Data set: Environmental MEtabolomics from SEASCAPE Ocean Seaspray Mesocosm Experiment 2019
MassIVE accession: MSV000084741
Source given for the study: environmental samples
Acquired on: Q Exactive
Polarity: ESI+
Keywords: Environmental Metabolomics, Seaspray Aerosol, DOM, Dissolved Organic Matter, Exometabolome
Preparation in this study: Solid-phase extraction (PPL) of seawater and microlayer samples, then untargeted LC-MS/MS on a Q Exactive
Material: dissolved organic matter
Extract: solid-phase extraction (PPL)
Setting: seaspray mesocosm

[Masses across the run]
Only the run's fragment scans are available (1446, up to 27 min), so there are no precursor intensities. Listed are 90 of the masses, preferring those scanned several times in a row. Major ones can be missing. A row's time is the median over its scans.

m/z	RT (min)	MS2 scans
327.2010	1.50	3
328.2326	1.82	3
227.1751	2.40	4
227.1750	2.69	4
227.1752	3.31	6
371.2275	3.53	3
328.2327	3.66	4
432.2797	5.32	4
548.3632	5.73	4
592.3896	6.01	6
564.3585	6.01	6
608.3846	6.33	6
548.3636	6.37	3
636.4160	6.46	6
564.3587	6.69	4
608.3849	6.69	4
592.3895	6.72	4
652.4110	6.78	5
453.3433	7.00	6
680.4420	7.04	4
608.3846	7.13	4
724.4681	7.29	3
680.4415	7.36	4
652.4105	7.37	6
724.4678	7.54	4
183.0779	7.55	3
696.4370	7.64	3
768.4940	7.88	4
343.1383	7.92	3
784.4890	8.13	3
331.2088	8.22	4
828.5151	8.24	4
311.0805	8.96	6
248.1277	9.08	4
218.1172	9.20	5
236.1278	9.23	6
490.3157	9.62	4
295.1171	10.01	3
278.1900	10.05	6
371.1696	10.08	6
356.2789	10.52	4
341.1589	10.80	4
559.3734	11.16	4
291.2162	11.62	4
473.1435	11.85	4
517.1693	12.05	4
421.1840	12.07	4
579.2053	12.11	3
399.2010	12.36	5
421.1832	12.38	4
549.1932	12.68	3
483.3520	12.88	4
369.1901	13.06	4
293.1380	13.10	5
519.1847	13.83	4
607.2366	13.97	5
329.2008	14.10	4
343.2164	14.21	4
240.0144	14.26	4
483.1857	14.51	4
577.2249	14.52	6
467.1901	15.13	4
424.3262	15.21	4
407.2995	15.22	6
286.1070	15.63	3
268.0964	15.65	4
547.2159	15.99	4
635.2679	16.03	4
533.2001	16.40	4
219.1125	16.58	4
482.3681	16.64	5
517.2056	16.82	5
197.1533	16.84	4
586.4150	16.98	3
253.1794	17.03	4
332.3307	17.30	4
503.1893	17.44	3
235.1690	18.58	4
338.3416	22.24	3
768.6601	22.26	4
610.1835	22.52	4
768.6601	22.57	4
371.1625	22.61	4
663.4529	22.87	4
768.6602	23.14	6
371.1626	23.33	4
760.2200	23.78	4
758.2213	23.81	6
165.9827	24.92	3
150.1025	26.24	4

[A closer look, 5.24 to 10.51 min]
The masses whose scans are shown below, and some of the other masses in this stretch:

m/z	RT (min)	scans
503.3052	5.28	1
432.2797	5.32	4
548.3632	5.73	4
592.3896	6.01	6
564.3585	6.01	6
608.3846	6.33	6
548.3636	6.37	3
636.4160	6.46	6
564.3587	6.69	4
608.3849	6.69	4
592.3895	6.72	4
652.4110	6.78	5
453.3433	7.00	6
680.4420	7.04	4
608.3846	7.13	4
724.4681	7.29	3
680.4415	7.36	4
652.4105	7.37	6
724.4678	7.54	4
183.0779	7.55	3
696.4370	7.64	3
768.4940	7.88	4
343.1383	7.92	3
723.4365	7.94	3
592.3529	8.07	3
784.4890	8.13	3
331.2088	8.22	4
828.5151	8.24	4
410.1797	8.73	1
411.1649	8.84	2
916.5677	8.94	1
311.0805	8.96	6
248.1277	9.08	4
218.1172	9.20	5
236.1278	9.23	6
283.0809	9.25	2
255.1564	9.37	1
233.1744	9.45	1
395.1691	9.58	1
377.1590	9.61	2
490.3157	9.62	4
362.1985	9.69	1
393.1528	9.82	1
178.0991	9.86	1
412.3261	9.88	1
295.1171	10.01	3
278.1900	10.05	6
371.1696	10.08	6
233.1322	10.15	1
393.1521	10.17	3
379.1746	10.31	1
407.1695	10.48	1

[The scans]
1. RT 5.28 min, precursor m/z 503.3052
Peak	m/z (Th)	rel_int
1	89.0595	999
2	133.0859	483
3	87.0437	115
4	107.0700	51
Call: [M+H]+ of C22H46O12, probably undecaethylene glycol, OCCOCCOCCOCCOCCOCCOCCOCCOCCOCCOCCO. Confidence 0.86. Class: Organooxygen compounds.
Peak formulas, by exact mass:
- 87.0437: C4H7O2+
- 89.0595: C4H9O2+ (piece *CCOCCO)
- 107.0700: C4H11O3+ (piece *OCCOCCO)
- 133.0859: C6H13O3+ (piece *CCOCCOCCO)
Ranked candidates for C22H46O12 [M+H]+:
- undecaethylene glycol, OCCOCCOCCOCCOCCOCCOCCOCCOCCOCCOCCO: 0.86
- not listed: 0.14

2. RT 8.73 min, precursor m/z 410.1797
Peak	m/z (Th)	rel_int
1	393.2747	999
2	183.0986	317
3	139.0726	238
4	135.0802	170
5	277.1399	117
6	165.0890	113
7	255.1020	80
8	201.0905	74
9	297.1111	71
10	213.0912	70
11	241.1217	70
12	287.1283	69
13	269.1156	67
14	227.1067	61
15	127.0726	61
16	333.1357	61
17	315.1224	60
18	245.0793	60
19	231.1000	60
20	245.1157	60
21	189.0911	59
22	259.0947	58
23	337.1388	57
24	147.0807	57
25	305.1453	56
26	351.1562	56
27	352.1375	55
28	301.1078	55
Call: By mass alone: 135.0802 C9H11O+.

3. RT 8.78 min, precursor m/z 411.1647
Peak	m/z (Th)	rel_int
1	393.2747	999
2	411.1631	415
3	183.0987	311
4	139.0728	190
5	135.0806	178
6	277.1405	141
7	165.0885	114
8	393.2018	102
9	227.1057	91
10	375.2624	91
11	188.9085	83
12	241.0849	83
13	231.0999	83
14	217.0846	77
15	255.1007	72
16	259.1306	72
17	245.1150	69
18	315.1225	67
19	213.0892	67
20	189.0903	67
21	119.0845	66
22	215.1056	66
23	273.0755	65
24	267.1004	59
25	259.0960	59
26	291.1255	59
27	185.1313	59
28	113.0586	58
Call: Tentative composition C20H27O9+. Another ion of the same compound would help confirm this.

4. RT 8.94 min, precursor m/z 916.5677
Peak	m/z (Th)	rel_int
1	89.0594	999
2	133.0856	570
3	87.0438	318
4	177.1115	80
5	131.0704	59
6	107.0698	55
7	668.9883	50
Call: [M+NH4]+ of C40H82O21, probably OCCOCCOCCOCCOCCOCCOCCOCCOCCOCCOCCOCCOCCOCCOCCOCCOCCOCCOCCOCCO. Confidence 0.76. Class: Organooxygen compounds.
Peak formulas, by exact mass:
- 87.0438: C4H7O2+
- 89.0594: C4H9O2+ (piece *CCOCCO)
- 107.0698: C4H11O3+ (piece *OCCOCCO)
- 131.0704: C6H11O3+
- 133.0856: C6H13O3+ (piece *CCOCCOCCO)
- 177.1115: C8H17O4+ (piece *CCOCCOCCOCCO)
Ranked candidates for C40H82O21 [M+NH4]+:
- OCCOCCOCCOCCOCCOCCOCCOCCOCCOCCOCCOCCOCCOCCOCCOCCOCCOCCOCCOCCO: 0.76
- not listed: 0.24

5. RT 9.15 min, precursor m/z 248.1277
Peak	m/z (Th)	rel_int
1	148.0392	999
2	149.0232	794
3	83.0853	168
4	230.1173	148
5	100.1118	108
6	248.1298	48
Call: [M+H]+ of C14H17NO3, probably 2-(cyclohexylcarbamoyl)benzoic acid, O=C(O)c1ccccc1C(=O)NC1CCCCC1. Confidence 0.76. Class: Benzene and substituted derivatives.
Peak formulas, by exact mass:
- 83.0853: C6H11+ (piece *C1CCCCC1)
- 100.1118: C6H14N+ (piece *NC1CCCCC1)
- 148.0392: C8H6NO2+
- 149.0232: C8H5O3+ (piece *C(=O)c1ccccc1C(=O)O)
- 230.1173: C14H16NO2+ (loss of H2O)
- 248.1298: precursor
Ranked candidates for C14H17NO3 [M+H]+:
- 2-(cyclohexylcarbamoyl)benzoic acid, O=C(O)c1ccccc1C(=O)NC1CCCCC1: 0.76
- not listed: 0.24

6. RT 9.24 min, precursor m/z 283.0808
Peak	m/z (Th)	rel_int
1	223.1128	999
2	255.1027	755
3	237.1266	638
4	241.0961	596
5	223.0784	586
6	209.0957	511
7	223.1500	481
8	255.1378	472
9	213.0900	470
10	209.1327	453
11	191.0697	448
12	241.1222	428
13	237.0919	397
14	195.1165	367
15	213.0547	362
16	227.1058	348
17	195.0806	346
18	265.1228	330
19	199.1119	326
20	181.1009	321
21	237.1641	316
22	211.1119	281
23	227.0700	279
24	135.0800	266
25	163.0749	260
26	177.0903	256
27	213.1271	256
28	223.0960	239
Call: Composition C13H15O7+; not identified further. A better scan would help confirm this.

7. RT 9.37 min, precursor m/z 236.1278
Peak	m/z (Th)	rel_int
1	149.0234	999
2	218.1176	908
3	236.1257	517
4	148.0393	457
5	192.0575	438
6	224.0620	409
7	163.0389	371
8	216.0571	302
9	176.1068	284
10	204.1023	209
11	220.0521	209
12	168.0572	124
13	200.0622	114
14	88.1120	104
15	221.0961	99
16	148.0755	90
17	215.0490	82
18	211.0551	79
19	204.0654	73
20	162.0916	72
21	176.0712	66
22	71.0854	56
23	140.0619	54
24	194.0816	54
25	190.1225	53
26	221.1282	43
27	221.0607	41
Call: Likely formula C13H17NO3 ([M+H]+, ion C13H18NO3+). Confidence 0.91. Class: Benzene and substituted derivatives. A better scan would help confirm this.
Peak formulas, by exact mass:
- 71.0854: C5H11+
- 88.1120: C5H14N+
- 148.0393: C8H6NO2+ (loss of C5H12O)
- 148.0755: C9H10NO+ (loss of C4H8O2)
- 149.0234: C8H5O3+ (loss of C5H13N)
- 162.0916: C10H12NO+ (loss of C3H6O2)
- 163.0389: C9H7O3+ (loss of C4H11N)
- 168.0572: C12H8O+•
- 176.0712: C10H10NO2+ (loss of C3H8O)
- 176.1068: C11H14NO+ (loss of C2H4O2)
- 190.1225: C12H16NO+ (loss of CH2O2)
- 194.0816: C10H12NO3+ (loss of C3H6)
- 204.1023: C12H14NO2+ (loss of CH4O)
- 218.1176: C13H16NO2+ (loss of H2O)
- 236.1257: precursor
Ranked candidates for C13H17NO3 [M+H]+:
- 2-(3-methylbutylcarbamoyl)benzoic acid, CC(C)CCNC(=O)c1ccccc1C(=O)O: 0.13
- 2-(2-methylbutylcarbamoyl)benzoic acid, CCC(C)CNC(=O)c1ccccc1C(=O)O: 0.12
- not listed: 0.75

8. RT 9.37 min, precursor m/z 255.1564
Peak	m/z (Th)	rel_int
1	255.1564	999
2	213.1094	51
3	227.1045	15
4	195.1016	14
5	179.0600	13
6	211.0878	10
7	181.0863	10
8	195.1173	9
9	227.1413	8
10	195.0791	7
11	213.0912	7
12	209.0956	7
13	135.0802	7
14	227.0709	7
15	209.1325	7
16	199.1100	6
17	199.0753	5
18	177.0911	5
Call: Tentative composition C12H24NaO4+.

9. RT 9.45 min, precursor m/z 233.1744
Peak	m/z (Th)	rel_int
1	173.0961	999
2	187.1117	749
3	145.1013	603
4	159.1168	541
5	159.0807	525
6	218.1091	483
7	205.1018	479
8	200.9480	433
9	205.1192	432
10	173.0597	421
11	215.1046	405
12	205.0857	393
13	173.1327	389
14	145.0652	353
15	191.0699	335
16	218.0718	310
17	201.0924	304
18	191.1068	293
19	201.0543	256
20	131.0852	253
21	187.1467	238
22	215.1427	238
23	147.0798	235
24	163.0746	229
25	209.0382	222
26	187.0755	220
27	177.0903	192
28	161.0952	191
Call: No confident match or formula.

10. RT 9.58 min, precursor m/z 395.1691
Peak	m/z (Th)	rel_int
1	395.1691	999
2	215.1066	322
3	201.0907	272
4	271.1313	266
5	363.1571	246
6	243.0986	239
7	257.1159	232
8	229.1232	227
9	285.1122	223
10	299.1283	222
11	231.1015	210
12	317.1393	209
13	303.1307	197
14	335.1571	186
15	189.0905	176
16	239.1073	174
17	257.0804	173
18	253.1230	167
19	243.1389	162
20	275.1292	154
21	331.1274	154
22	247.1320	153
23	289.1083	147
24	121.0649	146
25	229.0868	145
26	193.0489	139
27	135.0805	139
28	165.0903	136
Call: Tentative composition C20H27O8+. Confidence 0.88.
Peak formulas, by exact mass:
- 121.0649: C8H9O+
- 135.0805: C9H11O+
- 165.0903: C10H13O2+
- 189.0905: C12H13O2+
- 193.0489: C10H9O4+
- 201.0907: C13H13O2+
- 215.1066: C14H15O2+
- 231.1015: C14H15O3+
- 247.1320: C15H19O3+
- 257.1159: C16H17O3+
- 285.1122: C17H17O4+
- 395.1691: precursor

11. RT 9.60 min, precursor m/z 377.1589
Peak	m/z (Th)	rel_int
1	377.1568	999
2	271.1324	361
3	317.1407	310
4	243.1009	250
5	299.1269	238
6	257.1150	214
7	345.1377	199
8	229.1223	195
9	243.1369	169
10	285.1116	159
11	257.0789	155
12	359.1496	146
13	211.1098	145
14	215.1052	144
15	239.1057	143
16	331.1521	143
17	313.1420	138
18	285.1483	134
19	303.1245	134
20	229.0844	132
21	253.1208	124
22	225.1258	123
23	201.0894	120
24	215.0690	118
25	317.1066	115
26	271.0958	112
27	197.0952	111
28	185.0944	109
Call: Likely formula C20H24O7 ([M+H]+, ion C20H25O7+).

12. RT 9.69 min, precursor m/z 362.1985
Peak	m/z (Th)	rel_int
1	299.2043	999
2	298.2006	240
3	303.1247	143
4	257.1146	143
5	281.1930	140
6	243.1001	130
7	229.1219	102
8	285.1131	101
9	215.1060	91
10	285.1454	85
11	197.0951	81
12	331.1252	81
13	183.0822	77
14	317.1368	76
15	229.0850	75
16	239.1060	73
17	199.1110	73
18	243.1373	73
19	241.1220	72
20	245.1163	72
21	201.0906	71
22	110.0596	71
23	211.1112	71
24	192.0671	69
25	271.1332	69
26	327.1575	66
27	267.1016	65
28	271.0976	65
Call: Losses from the precursor: C3H9N to 303.1247. By mass alone: 110.0596 C6H8NO+.

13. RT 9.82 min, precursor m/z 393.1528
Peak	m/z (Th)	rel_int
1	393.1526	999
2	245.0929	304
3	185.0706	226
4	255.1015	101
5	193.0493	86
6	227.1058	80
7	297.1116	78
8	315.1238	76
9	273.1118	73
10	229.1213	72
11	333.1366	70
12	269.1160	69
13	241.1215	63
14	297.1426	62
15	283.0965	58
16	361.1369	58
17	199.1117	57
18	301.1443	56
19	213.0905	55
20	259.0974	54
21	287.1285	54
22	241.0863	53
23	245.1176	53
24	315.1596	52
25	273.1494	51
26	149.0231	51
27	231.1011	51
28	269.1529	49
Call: Losses from the precursor: C6H10O5 to 231.1011, C6H12O6 to 213.0905.

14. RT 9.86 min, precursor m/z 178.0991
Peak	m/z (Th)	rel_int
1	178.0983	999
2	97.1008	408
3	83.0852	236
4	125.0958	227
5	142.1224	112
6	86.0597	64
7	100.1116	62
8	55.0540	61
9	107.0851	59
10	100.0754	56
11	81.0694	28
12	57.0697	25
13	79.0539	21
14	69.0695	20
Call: [M+H]+ of C8H16ClNO; best candidate, uncertain: 8-chlorooctanamide, NC(=O)CCCCCCCCl. Confidence 0.64. Class: Fatty Acyls.
Peak formulas, by exact mass:
- 55.0540: C4H7+
- 57.0697: C4H9+
- 69.0695: C5H9+
- 79.0539: C6H7+
- 81.0694: C6H9+
- 83.0852: C6H11+ (loss of C2H6ClNO)
- 86.0597: C4H8NO+ (loss of C4H9Cl)
- 97.1008: C7H13+ (loss of CH4ClNO)
- 100.0754: C5H10NO+ (loss of C3H7Cl)
- 100.1116: C6H14N+ (loss of C2H3ClO)
- 142.1224: C8H16NO+ (loss of HCl)
- 178.0983: precursor
Ranked candidates for C8H16ClNO [M+H]+:
- 8-chlorooctanamide, NC(=O)CCCCCCCCl: 0.64
- not listed: 0.36

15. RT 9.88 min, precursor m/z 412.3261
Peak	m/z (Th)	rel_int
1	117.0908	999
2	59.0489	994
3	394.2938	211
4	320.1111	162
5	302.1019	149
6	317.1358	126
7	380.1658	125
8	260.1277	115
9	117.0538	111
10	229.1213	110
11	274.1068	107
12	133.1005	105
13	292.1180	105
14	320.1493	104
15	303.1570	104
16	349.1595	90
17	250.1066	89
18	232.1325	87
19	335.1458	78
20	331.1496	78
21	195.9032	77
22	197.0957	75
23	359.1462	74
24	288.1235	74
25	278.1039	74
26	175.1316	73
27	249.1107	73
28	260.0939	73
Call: Likely formula C20H42O7 ([M+NH4]+, ion C20H46NO7+). Confidence 0.92. Class: Organooxygen compounds. A better scan would help confirm this.
Peak formulas, by exact mass:
- 59.0489: C3H7O+
- 117.0538: C5H9O3+
- 117.0908: C6H13O2+
- 133.1005: C10H13+
- 175.1316: C9H19O3+
Ranked candidates for C20H42O7 [M+NH4]+:
- CCOC(C)COC(C)COC(C)COC(C)COC(C)COC(C)CO: 0.22
- CCOCC(C)OCC(C)OCC(C)OCC(C)OCC(C)OCC(C)O: 0.18
- not listed: 0.60

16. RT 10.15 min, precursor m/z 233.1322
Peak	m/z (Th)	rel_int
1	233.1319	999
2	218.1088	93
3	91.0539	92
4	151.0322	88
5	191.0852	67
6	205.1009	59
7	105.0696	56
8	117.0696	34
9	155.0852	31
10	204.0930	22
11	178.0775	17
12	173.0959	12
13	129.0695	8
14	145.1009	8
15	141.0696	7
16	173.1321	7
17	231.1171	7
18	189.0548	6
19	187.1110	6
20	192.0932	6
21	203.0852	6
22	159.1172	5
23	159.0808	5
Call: Tentative composition C18H17+. Confidence 0.81.
Peak formulas, by exact mass:
- 91.0539: C7H7+
- 105.0696: C8H9+
- 117.0696: C9H9+
- 129.0695: C10H9+
- 141.0696: C11H9+ (loss of C7H8)
- 145.1009: C11H13+ (loss of C7H4)
- 155.0852: C12H11+ (loss of C6H6)
- 178.0775: C14H10+•
- 191.0852: C15H11+ (loss of C3H6)
- 203.0852: C16H11+ (loss of C2H6)
- 204.0930: C16H12+•
- 205.1009: C16H13+ (loss of C2H4)
- 218.1088: C17H14+•
- 233.1319: precursor

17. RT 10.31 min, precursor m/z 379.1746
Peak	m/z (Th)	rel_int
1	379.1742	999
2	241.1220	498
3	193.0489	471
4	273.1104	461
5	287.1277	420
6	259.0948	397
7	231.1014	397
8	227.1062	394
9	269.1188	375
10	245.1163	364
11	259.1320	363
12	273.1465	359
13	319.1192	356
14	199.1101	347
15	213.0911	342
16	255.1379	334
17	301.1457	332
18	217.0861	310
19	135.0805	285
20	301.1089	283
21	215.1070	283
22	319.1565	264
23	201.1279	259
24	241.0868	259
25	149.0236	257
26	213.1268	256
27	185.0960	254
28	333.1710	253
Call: Likely formula C20H26O7 ([M+H]+, ion C20H27O7+). Confidence 0.88.
Peak formulas, by exact mass:
- 135.0805: C9H11O+
- 149.0236: C8H5O3+
- 185.0960: C13H13O+
- 193.0489: C10H9O4+
- 201.1279: C14H17O+
- 213.0911: C14H13O2+
- 213.1268: C15H17O+
- 215.1070: C14H15O2+
- 217.0861: C13H13O3+
- 227.1062: C15H15O2+
- 231.1014: C14H15O3+
- 241.1220: C16H17O2+
- 245.1163: C15H17O3+
- 255.1379: C17H19O2+
- 259.1320: C16H19O3+
- 287.1277: C17H19O4+ (loss of C3H8O3)
- 379.1742: precursor

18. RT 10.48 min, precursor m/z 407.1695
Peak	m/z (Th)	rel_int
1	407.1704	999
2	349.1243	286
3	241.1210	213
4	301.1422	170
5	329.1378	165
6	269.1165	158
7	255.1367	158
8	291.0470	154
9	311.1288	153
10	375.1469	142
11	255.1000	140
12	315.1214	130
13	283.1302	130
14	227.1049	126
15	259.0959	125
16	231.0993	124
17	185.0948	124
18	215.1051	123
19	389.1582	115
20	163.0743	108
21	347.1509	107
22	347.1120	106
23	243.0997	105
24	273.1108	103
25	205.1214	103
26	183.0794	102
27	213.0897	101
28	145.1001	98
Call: Likely formula C21H26O8 ([M+H]+, ion C21H27O8+). Confidence 0.82.
Peak formulas, by exact mass:
- 145.1001: C11H13+
- 163.0743: C10H11O2+
- 183.0794: C13H11O+
- 185.0948: C13H13O+
- 205.1214: C13H17O2+
- 213.0897: C14H13O2+
- 241.1210: C16H17O2+
- 255.1367: C17H19O2+
- 259.0959: C15H15O4+
- 269.1165: C17H17O3+
- 273.1108: C16H17O4+
- 301.1422: C18H21O4+
- 315.1214: C18H19O5+ (loss of C3H8O3)
- 329.1378: C19H21O5+ (loss of C2H6O3)
- 347.1120: C18H19O7+ (loss of C3H8O)
- 389.1582: C21H25O7+ (loss of H2O)
- 407.1704: precursor
Ranked candidates for C21H26O8 [M+H]+:
- Ailantinol A, COC(=O)C(C)C1CC(=O)OC2CC3C(C)=CC(=O)C(O)C3(C)C3C(=O)OCC213: 0.38
- COC(=O)CC1C(C)C(=O)OC2CC3C(C)=CC(=O)C(O)C3(C)C3C(=O)OCC213: 0.04
- not listed: 0.58

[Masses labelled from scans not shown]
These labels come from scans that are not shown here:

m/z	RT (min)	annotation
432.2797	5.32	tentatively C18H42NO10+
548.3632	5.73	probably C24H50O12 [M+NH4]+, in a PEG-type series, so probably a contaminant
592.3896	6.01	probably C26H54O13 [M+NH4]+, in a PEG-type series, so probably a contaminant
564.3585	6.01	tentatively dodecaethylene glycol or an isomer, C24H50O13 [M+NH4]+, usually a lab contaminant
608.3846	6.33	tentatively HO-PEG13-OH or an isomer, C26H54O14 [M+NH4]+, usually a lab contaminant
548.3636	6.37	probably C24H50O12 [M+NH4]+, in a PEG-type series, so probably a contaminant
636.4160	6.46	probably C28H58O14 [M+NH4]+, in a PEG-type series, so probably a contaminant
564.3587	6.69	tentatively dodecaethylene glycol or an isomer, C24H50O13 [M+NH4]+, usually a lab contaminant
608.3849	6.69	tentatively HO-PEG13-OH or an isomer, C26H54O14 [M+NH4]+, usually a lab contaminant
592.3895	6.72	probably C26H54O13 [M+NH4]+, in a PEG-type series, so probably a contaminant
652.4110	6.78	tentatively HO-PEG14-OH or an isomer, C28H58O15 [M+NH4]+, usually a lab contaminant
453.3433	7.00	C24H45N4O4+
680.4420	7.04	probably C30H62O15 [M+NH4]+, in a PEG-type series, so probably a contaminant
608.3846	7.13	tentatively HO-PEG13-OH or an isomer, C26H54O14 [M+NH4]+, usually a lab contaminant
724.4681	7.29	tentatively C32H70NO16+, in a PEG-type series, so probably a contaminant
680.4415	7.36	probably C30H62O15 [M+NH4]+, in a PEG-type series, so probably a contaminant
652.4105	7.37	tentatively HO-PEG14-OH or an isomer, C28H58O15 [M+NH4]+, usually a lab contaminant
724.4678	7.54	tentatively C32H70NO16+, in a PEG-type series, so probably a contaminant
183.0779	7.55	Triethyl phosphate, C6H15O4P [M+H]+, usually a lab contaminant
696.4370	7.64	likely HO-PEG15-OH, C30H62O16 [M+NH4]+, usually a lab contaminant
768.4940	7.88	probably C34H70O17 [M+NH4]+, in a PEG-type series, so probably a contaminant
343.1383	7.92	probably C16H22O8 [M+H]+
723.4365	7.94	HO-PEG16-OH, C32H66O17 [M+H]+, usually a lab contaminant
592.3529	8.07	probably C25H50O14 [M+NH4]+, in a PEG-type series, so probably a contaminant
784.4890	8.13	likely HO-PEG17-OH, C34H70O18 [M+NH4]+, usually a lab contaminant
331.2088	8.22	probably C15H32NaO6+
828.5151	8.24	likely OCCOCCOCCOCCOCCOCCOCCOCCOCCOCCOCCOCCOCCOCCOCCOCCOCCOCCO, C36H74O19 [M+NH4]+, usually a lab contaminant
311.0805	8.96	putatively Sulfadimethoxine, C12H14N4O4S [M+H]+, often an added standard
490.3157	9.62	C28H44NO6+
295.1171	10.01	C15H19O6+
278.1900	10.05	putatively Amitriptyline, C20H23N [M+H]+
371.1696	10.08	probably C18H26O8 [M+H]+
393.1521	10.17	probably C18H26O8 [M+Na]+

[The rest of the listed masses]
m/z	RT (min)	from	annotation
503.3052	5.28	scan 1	likely undecaethylene glycol, C22H46O12 [M+H]+, usually a lab contaminant
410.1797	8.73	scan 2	unknown
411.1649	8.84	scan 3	tentatively C20H27O9+
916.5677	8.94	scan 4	likely OCCOCCOCCOCCOCCOCCOCCOCCOCCOCCOCCOCCOCCOCCOCCOCCOCCOCCOCCOCCO, C40H82O21 [M+NH4]+, usually a lab contaminant
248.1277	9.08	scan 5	likely 2-(cyclohexylcarbamoyl)benzoic acid, C14H17NO3 [M+H]+
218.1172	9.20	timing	probably [M+H-H2O]+ of the molecule that gives 236.1278 (C13H17NO3)
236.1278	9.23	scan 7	probably C13H17NO3 [M+H]+
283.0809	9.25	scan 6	probably C13H15O7+
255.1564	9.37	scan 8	tentatively C12H24NaO4+
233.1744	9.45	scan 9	unknown
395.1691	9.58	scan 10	tentatively C20H27O8+
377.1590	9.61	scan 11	probably C20H24O7 [M+H]+
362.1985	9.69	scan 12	unknown
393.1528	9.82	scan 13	unknown
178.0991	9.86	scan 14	tentatively 8-chlorooctanamide, C8H16ClNO [M+H]+
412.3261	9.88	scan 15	probably C20H42O7 [M+NH4]+
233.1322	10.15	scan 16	tentatively C18H17+
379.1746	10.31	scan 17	probably C20H26O7 [M+H]+
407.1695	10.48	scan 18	probably C21H26O8 [M+H]+

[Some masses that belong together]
- At 9.23 min, 2 masses probably come from one molecule, C13H17NO3: 236.1278 [M+H]+ and 218.1172 [M+H-H2O]+.